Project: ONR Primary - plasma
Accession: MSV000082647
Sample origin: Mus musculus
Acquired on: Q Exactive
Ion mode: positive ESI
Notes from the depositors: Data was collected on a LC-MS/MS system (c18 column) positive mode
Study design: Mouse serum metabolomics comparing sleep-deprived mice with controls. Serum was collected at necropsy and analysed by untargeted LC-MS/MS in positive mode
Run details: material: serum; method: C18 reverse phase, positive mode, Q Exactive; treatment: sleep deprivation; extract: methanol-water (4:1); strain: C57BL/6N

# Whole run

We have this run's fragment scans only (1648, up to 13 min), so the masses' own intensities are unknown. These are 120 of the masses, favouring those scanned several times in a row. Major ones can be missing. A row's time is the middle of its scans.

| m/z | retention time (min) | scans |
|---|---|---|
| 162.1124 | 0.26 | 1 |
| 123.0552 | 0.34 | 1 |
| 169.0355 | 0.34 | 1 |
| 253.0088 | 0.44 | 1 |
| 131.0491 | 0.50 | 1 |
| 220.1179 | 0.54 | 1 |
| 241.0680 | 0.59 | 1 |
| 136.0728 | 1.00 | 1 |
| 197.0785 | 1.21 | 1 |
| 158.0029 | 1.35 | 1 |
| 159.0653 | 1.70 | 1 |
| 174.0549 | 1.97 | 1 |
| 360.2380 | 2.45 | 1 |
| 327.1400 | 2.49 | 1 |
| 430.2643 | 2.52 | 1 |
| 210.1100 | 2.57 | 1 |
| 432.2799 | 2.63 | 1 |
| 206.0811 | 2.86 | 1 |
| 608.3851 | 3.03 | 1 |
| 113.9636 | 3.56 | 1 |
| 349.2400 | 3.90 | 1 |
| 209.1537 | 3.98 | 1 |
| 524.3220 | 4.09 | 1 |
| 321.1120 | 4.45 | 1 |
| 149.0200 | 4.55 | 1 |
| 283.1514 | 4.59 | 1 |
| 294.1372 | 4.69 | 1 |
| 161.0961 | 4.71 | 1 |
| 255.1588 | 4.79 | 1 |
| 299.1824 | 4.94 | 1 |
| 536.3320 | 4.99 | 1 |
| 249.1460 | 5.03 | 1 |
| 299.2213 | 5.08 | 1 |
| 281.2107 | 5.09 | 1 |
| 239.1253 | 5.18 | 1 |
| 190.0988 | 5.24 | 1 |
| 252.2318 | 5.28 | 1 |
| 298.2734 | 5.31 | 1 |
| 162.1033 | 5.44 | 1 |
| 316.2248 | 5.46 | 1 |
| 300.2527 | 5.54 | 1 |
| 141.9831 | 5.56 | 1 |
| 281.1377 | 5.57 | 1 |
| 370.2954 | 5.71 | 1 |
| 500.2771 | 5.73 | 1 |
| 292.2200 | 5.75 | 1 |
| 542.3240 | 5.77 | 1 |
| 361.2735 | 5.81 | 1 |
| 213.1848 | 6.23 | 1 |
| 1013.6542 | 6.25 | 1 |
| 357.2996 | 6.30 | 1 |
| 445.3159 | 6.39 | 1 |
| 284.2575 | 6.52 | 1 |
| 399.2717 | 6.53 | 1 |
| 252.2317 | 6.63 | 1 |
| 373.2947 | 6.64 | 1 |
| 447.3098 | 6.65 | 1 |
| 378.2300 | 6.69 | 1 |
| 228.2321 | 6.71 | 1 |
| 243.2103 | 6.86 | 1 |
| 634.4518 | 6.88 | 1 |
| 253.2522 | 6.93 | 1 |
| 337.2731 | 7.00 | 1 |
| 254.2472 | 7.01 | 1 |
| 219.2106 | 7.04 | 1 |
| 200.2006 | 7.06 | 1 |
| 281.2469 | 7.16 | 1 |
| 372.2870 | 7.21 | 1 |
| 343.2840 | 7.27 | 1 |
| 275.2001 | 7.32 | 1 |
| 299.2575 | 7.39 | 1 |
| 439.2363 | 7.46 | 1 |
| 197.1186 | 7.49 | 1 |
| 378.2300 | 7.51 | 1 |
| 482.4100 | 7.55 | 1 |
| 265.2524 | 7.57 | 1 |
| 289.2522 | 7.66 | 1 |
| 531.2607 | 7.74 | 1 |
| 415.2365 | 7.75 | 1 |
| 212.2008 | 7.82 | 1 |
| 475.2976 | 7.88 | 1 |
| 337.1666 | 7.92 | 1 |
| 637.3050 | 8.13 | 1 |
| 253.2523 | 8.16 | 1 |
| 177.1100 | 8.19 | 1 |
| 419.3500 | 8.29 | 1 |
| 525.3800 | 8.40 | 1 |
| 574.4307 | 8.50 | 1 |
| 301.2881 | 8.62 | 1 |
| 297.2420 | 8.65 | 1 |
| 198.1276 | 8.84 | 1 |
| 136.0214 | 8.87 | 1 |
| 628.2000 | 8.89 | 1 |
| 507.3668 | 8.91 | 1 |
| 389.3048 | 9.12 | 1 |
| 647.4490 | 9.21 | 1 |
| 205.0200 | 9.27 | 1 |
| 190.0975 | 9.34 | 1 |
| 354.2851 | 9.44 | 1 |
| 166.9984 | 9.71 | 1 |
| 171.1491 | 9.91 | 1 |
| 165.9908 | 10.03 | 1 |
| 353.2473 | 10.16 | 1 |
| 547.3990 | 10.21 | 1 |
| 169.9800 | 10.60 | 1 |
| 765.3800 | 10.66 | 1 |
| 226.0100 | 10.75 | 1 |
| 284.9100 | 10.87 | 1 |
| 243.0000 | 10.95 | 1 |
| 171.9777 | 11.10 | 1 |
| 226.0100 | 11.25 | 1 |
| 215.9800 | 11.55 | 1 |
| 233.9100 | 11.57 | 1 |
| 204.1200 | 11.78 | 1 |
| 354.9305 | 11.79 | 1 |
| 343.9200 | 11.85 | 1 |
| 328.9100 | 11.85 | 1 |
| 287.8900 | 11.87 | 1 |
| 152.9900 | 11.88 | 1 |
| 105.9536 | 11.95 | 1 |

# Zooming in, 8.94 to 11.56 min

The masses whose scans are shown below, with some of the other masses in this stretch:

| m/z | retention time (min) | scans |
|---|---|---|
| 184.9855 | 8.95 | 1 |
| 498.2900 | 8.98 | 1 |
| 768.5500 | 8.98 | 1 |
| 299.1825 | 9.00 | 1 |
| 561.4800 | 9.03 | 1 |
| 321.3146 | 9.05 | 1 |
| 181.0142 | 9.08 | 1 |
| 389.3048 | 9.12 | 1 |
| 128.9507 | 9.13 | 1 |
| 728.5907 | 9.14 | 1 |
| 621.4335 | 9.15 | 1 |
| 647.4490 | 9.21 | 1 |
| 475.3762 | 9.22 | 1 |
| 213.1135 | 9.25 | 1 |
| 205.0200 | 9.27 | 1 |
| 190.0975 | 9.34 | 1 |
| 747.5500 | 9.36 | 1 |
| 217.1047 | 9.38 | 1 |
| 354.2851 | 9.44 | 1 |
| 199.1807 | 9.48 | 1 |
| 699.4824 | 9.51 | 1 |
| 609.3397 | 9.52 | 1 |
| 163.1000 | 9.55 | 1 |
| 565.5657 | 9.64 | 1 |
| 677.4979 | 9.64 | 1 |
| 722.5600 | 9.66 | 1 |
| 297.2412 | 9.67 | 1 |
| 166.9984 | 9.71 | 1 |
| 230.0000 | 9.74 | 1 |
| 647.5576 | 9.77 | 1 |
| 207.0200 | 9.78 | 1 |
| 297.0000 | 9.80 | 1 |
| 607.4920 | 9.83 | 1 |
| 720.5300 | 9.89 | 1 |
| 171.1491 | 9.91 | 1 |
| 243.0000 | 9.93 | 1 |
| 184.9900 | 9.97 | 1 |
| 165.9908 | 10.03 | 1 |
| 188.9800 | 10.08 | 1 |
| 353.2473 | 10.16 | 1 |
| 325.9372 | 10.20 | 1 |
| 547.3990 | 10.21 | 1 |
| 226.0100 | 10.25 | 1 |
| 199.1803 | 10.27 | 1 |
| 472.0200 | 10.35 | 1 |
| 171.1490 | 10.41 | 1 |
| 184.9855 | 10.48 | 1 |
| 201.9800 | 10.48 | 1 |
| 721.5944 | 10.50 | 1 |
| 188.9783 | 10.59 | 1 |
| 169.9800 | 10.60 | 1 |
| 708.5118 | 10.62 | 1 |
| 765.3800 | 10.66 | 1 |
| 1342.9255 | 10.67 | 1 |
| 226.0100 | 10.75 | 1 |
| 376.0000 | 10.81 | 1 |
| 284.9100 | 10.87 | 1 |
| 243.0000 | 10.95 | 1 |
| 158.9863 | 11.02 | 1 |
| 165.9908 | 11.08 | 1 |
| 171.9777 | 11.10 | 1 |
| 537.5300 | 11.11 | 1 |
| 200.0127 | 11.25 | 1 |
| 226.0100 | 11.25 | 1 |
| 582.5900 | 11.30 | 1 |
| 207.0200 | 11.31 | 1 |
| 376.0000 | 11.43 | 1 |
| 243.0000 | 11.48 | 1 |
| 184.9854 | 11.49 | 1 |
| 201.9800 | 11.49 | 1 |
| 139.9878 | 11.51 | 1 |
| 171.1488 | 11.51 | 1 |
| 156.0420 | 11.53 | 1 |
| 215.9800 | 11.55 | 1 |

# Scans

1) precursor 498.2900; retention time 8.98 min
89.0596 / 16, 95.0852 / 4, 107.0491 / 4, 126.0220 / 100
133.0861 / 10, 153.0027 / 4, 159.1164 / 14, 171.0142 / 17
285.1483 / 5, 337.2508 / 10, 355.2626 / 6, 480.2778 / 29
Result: Best ion formula, uncertain: C26H44NO6S+. Likely class: Steroids and steroid derivatives.
Annotated peaks:
480.2778 = C26H42NO5S+ loss of H2O
355.2626 = C24H35O2+
159.1164 = C12H15+
126.0220 = C2H8NO3S+
107.0491 = C7H7O+
95.0852 = C7H11+

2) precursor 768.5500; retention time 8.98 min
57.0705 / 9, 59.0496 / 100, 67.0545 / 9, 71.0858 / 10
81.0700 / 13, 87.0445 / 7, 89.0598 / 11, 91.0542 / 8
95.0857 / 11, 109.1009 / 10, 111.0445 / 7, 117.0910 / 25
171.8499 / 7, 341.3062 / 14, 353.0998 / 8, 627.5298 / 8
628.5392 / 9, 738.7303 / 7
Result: By mass alone: 117.0910 C6H13O2+, 111.0445 C6H7O2+, 109.1009 C8H13+, 95.0857 C7H11+, 91.0542 C7H7+, 89.0598 C4H9O2+, 87.0445 C4H7O2+, 81.0700 C6H9+, 71.0858 C5H11+, 67.0545 C5H7+, 59.0496 C3H7O+, 57.0705 C4H9+. No formula scored well. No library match.

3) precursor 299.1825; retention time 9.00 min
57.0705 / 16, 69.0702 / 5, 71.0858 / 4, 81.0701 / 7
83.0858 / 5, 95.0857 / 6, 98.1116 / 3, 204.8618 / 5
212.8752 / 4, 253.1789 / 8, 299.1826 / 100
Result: By mass alone: 95.0857 C7H11+, 83.0858 C6H11+, 81.0701 C6H9+, 71.0858 C5H11+, 69.0702 C5H9+, 57.0705 C4H9+. No formula scored well. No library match.

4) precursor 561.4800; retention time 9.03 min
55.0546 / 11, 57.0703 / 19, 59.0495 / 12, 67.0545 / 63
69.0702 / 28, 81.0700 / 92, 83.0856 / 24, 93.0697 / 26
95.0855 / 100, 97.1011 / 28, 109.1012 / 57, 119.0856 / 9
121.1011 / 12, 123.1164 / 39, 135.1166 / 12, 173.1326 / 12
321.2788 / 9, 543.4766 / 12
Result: By mass alone: 173.1326 C13H17+, 135.1166 C10H15+, 123.1164 C9H15+, 121.1011 C9H13+, 119.0856 C9H11+, 109.1012 C8H13+, 97.1011 C7H13+, 95.0855 C7H11+, 93.0697 C7H9+, 83.0856 C6H11+, 81.0700 C6H9+, 69.0702 C5H9+, 67.0545 C5H7+, 59.0495 C3H7O+, 57.0703 C4H9+, 55.0546 C4H7+. No formula scored well. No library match.

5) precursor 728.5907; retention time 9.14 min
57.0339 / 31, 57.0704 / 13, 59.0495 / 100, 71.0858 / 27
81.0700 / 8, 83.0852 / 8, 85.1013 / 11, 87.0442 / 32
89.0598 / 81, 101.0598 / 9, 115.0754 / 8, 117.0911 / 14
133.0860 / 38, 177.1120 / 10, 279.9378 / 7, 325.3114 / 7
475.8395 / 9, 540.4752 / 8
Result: Likely formula C38H78O11 ([M+NH4]+, ion C38H82NO11+). Likely class: Organooxygen compounds.
Annotated peaks:
325.3114 = C21H41O2+
117.0911 = C6H13O2+
115.0754 = C6H11O2+
101.0598 = C5H9O2+
87.0442 = C4H7O2+
85.1013 = C6H13+
83.0852 = C6H11+
81.0700 = C6H9+
71.0858 = C5H11+
59.0495 = C3H7O+
57.0704 = C4H9+
57.0339 = C3H5O+
Structure candidates for C38H78O11 [M+NH4]+, most likely first:
CCCCCCCCCCCCCCCCCCOCCOCCOCCOCCOCCOCCOCCOCCOCCOCCO (11%)
CCCCCCCCCCCCCCOCC(C)OCC(C)OCC(C)OCC(C)OCCOCCOCCOCCOCCOCCO (10%)
CCCCCCCCCCCCCCCOCC(C)OCC(C)OCC(C)OCCOCCOCCOCCOCCOCCOCCO (5%)
CCCCCCCCCCCCOCC(C)OCC(C)OCC(C)OCC(C)OCC(C)OCC(C)OCCOCCOCCOCCO (5%)
CCCCCCCCCCCCCCCCOCC(C)OCC(C)OCCOCCOCCOCCOCCOCCOCCOCCO (in silico) (4%)
something else (65%)

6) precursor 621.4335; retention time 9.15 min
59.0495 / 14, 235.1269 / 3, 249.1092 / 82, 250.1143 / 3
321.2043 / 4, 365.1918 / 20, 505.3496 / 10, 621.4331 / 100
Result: Likely formula C34H62O8 ([M+Na]+, ion C34H62NaO8+). A better scan would help confirm this.
Annotated peaks:
621.4331 = C34H62NaO8+ precursor
505.3496 = C28H50NaO6+
365.1918 = C18H30NaO6+
321.2043 = C17H30NaO4+
249.1092 = C12H18NaO4+
59.0495 = C3H7O+

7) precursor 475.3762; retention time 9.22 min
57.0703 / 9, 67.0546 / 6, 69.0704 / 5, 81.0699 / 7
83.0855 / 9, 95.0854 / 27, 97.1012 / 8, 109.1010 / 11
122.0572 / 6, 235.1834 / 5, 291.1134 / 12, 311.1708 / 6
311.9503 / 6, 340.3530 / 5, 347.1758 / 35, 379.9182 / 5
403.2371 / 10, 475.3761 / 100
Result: Ion formula C30H51O4+; adduct and structure open. A better scan would help confirm this.

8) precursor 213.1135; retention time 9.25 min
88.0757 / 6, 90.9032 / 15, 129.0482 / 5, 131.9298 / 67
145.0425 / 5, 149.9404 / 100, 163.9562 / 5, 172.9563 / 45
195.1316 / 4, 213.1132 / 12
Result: Reads as inorganic or metal-containing ion.

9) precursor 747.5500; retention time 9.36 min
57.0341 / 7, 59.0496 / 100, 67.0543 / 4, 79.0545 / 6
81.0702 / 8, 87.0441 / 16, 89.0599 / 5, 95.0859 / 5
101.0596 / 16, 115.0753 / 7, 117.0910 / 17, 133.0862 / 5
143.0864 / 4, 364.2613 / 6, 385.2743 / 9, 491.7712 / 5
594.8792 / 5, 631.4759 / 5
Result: By mass alone: 133.0862 C6H13O3+, 117.0910 C6H13O2+, 115.0753 C6H11O2+, 101.0596 C5H9O2+, 89.0599 C4H9O2+, 87.0441 C4H7O2+, 81.0702 C6H9+, 79.0545 C6H7+, 59.0496 C3H7O+, 57.0341 C3H5O+. No formula scored well. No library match.

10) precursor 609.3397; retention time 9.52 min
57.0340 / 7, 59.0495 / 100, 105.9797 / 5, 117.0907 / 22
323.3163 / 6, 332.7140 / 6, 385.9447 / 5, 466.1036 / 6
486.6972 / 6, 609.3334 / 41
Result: Likely Cc1cc(CCC(=O)OCCOCCOCCOC(=O)CCc2cc(C)c(O)c(C(C)(C)C)c2)cc(C(C)(C)C)c1O (C34H50O8, [M+Na]+). Likely class: Benzene and substituted derivatives. Another ion of the same compound would help confirm this.
Annotated peaks:
609.3334 = C34H50NaO8+ precursor
117.0907 = C6H13O2+
59.0495 = C3H7O+
57.0340 = C3H5O+

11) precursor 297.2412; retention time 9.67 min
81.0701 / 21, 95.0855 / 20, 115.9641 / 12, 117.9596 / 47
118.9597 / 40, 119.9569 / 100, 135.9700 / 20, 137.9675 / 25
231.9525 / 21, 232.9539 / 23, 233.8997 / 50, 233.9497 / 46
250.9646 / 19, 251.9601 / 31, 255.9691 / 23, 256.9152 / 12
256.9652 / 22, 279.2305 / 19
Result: Best ion formula, uncertain: C18H33O3+. Some main peaks are unassigned, so the spectrum may be mixed.

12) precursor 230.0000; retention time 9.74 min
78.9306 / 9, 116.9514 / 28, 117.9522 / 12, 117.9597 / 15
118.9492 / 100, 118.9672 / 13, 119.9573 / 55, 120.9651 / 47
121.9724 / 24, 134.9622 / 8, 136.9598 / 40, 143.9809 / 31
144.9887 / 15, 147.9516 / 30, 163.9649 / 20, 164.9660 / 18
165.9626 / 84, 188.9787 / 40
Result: Reads as inorganic or metal-containing ion.

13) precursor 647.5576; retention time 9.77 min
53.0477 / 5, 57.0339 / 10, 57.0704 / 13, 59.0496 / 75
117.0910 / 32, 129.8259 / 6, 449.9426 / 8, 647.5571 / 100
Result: By mass alone: 117.0910 C6H13O2+, 59.0496 C3H7O+, 57.0704 C4H9+, 57.0339 C3H5O+. Ranked ion formulas (unconfirmed): C41H75O5+ 0.33; C39H76NaO5+ 0.09. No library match.

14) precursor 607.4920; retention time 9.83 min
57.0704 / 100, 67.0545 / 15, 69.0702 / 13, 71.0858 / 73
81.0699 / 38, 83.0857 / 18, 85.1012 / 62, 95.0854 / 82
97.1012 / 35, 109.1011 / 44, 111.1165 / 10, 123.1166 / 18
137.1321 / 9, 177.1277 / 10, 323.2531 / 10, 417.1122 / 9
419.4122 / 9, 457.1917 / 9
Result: Ranked ion formulas (unconfirmed): C37H67O6+ 0.79. If right, neutral C37H66O6, [M+H]+. If C37H67O6+: fragment formulas: 177.1277 C12H17O+, 137.1321 C10H17+, 123.1166 C9H15+, 111.1165 C8H15+, 109.1011 C8H13+, 97.1012 C7H13+, 95.0854 C7H11+, 85.1012 C6H13+, 83.0857 C6H11+, 81.0699 C6H9+, 71.0858 C5H11+, 69.0702 C5H9+, 67.0545 C5H7+, 57.0704 C4H9+. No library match.

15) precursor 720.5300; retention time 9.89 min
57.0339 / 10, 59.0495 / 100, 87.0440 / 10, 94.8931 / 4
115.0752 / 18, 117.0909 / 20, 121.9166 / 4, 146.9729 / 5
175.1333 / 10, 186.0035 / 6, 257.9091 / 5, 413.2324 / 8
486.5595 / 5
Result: By mass alone: 117.0909 C6H13O2+, 115.0752 C6H11O2+, 87.0440 C4H7O2+, 59.0495 C3H7O+, 57.0339 C3H5O+. Ranked ion formulas (unconfirmed): C44H70N3O5+ 0.17. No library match.

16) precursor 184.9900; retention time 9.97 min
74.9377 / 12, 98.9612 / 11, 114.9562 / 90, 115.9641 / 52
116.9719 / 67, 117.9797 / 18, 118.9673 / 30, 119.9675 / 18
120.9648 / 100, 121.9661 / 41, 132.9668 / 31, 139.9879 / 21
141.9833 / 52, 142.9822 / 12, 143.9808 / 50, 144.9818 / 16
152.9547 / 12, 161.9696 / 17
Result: Reads as inorganic or metal-containing ion.

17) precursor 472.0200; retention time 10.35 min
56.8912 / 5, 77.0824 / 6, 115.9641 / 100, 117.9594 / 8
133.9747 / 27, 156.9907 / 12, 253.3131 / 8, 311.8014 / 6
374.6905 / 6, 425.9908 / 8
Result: Reads as inorganic or metal-containing ion.

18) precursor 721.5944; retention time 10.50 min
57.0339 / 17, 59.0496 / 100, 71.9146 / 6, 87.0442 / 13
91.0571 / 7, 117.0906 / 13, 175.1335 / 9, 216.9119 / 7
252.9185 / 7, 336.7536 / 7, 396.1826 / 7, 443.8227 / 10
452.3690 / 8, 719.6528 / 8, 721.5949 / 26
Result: By mass alone: 87.0442 C4H7O2+, 59.0496 C3H7O+, 57.0339 C3H5O+. No formula scored well. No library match.

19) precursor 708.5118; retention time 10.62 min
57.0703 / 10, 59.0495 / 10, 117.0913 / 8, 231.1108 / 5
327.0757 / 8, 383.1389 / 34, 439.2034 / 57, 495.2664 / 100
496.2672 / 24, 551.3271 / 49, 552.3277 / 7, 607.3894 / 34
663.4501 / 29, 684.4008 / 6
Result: By mass alone: 117.0913 C6H13O2+, 59.0495 C3H7O+, 57.0703 C4H9+. No formula scored well. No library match.

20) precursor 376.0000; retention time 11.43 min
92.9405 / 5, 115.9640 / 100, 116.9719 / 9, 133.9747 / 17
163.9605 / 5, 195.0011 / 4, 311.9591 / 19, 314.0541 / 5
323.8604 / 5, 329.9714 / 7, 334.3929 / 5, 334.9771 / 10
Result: Reads as inorganic or metal-containing ion.

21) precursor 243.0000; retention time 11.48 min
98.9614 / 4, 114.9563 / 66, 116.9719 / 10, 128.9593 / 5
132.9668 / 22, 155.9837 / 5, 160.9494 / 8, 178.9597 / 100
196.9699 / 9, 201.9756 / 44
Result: Reads as inorganic or metal-containing ion.

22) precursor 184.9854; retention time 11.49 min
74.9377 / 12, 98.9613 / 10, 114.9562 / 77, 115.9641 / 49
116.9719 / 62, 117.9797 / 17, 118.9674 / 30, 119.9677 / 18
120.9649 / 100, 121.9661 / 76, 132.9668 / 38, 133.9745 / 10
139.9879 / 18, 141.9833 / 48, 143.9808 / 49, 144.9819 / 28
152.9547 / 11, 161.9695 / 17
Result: Reads as inorganic or metal-containing ion.

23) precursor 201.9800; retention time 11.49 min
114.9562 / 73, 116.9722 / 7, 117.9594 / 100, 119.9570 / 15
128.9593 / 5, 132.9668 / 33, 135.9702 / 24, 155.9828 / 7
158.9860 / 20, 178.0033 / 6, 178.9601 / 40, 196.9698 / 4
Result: Reads as inorganic or metal-containing ion.

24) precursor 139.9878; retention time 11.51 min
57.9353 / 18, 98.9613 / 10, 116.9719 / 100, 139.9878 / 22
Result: Reads as inorganic or metal-containing ion.

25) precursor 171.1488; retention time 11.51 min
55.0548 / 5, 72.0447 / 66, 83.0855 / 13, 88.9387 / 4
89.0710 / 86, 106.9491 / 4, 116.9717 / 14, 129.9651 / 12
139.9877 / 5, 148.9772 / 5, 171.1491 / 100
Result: [M+H]+ of C9H18N2O; best candidate, uncertain: 3-Cyclohexyl-1,1-dimethylurea, CN(C)C(=O)NC1CCCCC1.
Annotated peaks:
171.1491 = C9H19N2O+ precursor
89.0710 = C3H9N2O+ loss of C6H10
83.0855 = C6H11+ loss of C3H8N2O
72.0447 = C3H6NO+ loss of C6H13N
55.0548 = C4H7+
Structure candidates for C9H18N2O [M+H]+, most likely first:
3-Cyclohexyl-1,1-dimethylurea, CN(C)C(=O)NC1CCCCC1 (52%)
something else (48%)

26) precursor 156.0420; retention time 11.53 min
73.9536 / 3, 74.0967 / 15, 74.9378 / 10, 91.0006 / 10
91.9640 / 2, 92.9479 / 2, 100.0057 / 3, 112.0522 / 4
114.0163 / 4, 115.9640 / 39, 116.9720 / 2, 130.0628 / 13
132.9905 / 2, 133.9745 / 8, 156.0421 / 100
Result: Reads as inorganic or metal-containing ion. A better scan would help confirm this.

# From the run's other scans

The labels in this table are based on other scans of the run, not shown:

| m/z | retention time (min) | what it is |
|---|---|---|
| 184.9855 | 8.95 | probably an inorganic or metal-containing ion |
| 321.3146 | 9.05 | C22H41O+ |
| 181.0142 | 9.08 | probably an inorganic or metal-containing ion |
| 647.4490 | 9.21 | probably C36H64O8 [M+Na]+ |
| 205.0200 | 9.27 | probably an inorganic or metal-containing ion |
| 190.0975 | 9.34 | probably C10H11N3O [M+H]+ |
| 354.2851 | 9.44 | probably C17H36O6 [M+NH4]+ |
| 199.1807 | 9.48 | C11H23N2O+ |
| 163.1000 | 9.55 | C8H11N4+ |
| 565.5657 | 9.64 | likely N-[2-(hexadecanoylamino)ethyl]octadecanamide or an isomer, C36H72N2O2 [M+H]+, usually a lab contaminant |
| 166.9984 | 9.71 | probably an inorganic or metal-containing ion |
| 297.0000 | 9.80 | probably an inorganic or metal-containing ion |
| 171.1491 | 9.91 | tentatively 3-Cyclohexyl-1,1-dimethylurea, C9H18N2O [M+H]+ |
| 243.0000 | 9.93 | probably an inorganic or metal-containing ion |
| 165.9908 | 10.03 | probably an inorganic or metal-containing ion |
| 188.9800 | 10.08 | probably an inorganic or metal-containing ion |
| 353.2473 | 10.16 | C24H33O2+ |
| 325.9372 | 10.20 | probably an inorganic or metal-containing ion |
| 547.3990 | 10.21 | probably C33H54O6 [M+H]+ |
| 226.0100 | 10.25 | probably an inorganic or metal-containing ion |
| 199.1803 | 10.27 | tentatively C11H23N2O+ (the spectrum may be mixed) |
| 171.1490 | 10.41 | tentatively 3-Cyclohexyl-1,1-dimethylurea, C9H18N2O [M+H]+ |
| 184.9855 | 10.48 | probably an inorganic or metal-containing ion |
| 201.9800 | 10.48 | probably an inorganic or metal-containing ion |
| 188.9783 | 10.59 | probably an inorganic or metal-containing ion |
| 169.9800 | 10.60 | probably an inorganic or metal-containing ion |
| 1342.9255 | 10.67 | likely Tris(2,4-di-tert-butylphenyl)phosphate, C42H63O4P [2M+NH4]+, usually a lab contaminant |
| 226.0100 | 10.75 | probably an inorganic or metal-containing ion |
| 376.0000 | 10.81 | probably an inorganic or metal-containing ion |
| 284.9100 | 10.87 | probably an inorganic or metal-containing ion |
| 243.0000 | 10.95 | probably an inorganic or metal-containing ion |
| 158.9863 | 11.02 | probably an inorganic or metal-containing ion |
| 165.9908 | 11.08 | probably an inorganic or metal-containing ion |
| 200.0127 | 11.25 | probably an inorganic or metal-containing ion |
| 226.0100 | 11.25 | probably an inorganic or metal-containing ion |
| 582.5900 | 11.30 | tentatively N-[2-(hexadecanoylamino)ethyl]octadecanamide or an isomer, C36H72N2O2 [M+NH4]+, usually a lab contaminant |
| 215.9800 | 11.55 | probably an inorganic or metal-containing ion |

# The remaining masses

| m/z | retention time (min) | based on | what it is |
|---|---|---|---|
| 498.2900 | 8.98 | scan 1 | tentatively C26H44NO6S+ |
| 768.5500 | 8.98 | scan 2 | not assigned |
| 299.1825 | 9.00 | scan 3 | not assigned |
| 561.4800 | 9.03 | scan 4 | not assigned |
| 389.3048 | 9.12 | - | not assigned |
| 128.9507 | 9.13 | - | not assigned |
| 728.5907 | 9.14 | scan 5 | probably C38H78O11 [M+NH4]+ |
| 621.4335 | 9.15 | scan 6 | probably C34H62O8 [M+Na]+ |
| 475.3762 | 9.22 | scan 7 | probably C30H51O4+ |
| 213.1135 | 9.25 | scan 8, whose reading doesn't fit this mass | not assigned |
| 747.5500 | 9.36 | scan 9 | not assigned |
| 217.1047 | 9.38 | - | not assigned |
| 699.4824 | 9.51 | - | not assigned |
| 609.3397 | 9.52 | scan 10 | likely Cc1cc(CCC(=O)OCCOCCOCCOC(=O)CCc2cc(C)c(O)c(C(C)(C)C)c2)cc(C(C)(C)C)c1O, C34H50O8 [M+Na]+, usually a lab contaminant |
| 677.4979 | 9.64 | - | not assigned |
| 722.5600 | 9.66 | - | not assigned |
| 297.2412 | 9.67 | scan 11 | tentatively C18H33O3+ (the spectrum may be mixed) |
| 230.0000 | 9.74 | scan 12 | probably an inorganic or metal-containing ion |
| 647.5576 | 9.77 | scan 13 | not assigned |
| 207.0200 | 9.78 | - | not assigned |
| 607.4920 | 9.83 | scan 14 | not assigned |
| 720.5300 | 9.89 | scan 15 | not assigned |
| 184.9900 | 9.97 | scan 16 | probably an inorganic or metal-containing ion |
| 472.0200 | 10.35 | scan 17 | probably an inorganic or metal-containing ion |
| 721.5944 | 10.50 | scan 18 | not assigned |
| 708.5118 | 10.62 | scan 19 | not assigned |
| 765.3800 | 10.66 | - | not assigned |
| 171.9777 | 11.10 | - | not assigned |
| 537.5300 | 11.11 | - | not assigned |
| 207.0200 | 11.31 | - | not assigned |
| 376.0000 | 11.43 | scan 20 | probably an inorganic or metal-containing ion |
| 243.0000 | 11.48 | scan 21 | probably an inorganic or metal-containing ion |
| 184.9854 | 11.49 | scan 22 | probably an inorganic or metal-containing ion |
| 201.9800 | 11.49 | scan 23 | probably an inorganic or metal-containing ion |
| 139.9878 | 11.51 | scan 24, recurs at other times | probably an inorganic or metal-containing ion (perhaps background, or a peak's tail) |
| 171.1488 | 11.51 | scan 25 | tentatively 3-Cyclohexyl-1,1-dimethylurea, C9H18N2O [M+H]+ |
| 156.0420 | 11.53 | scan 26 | probably an inorganic or metal-containing ion |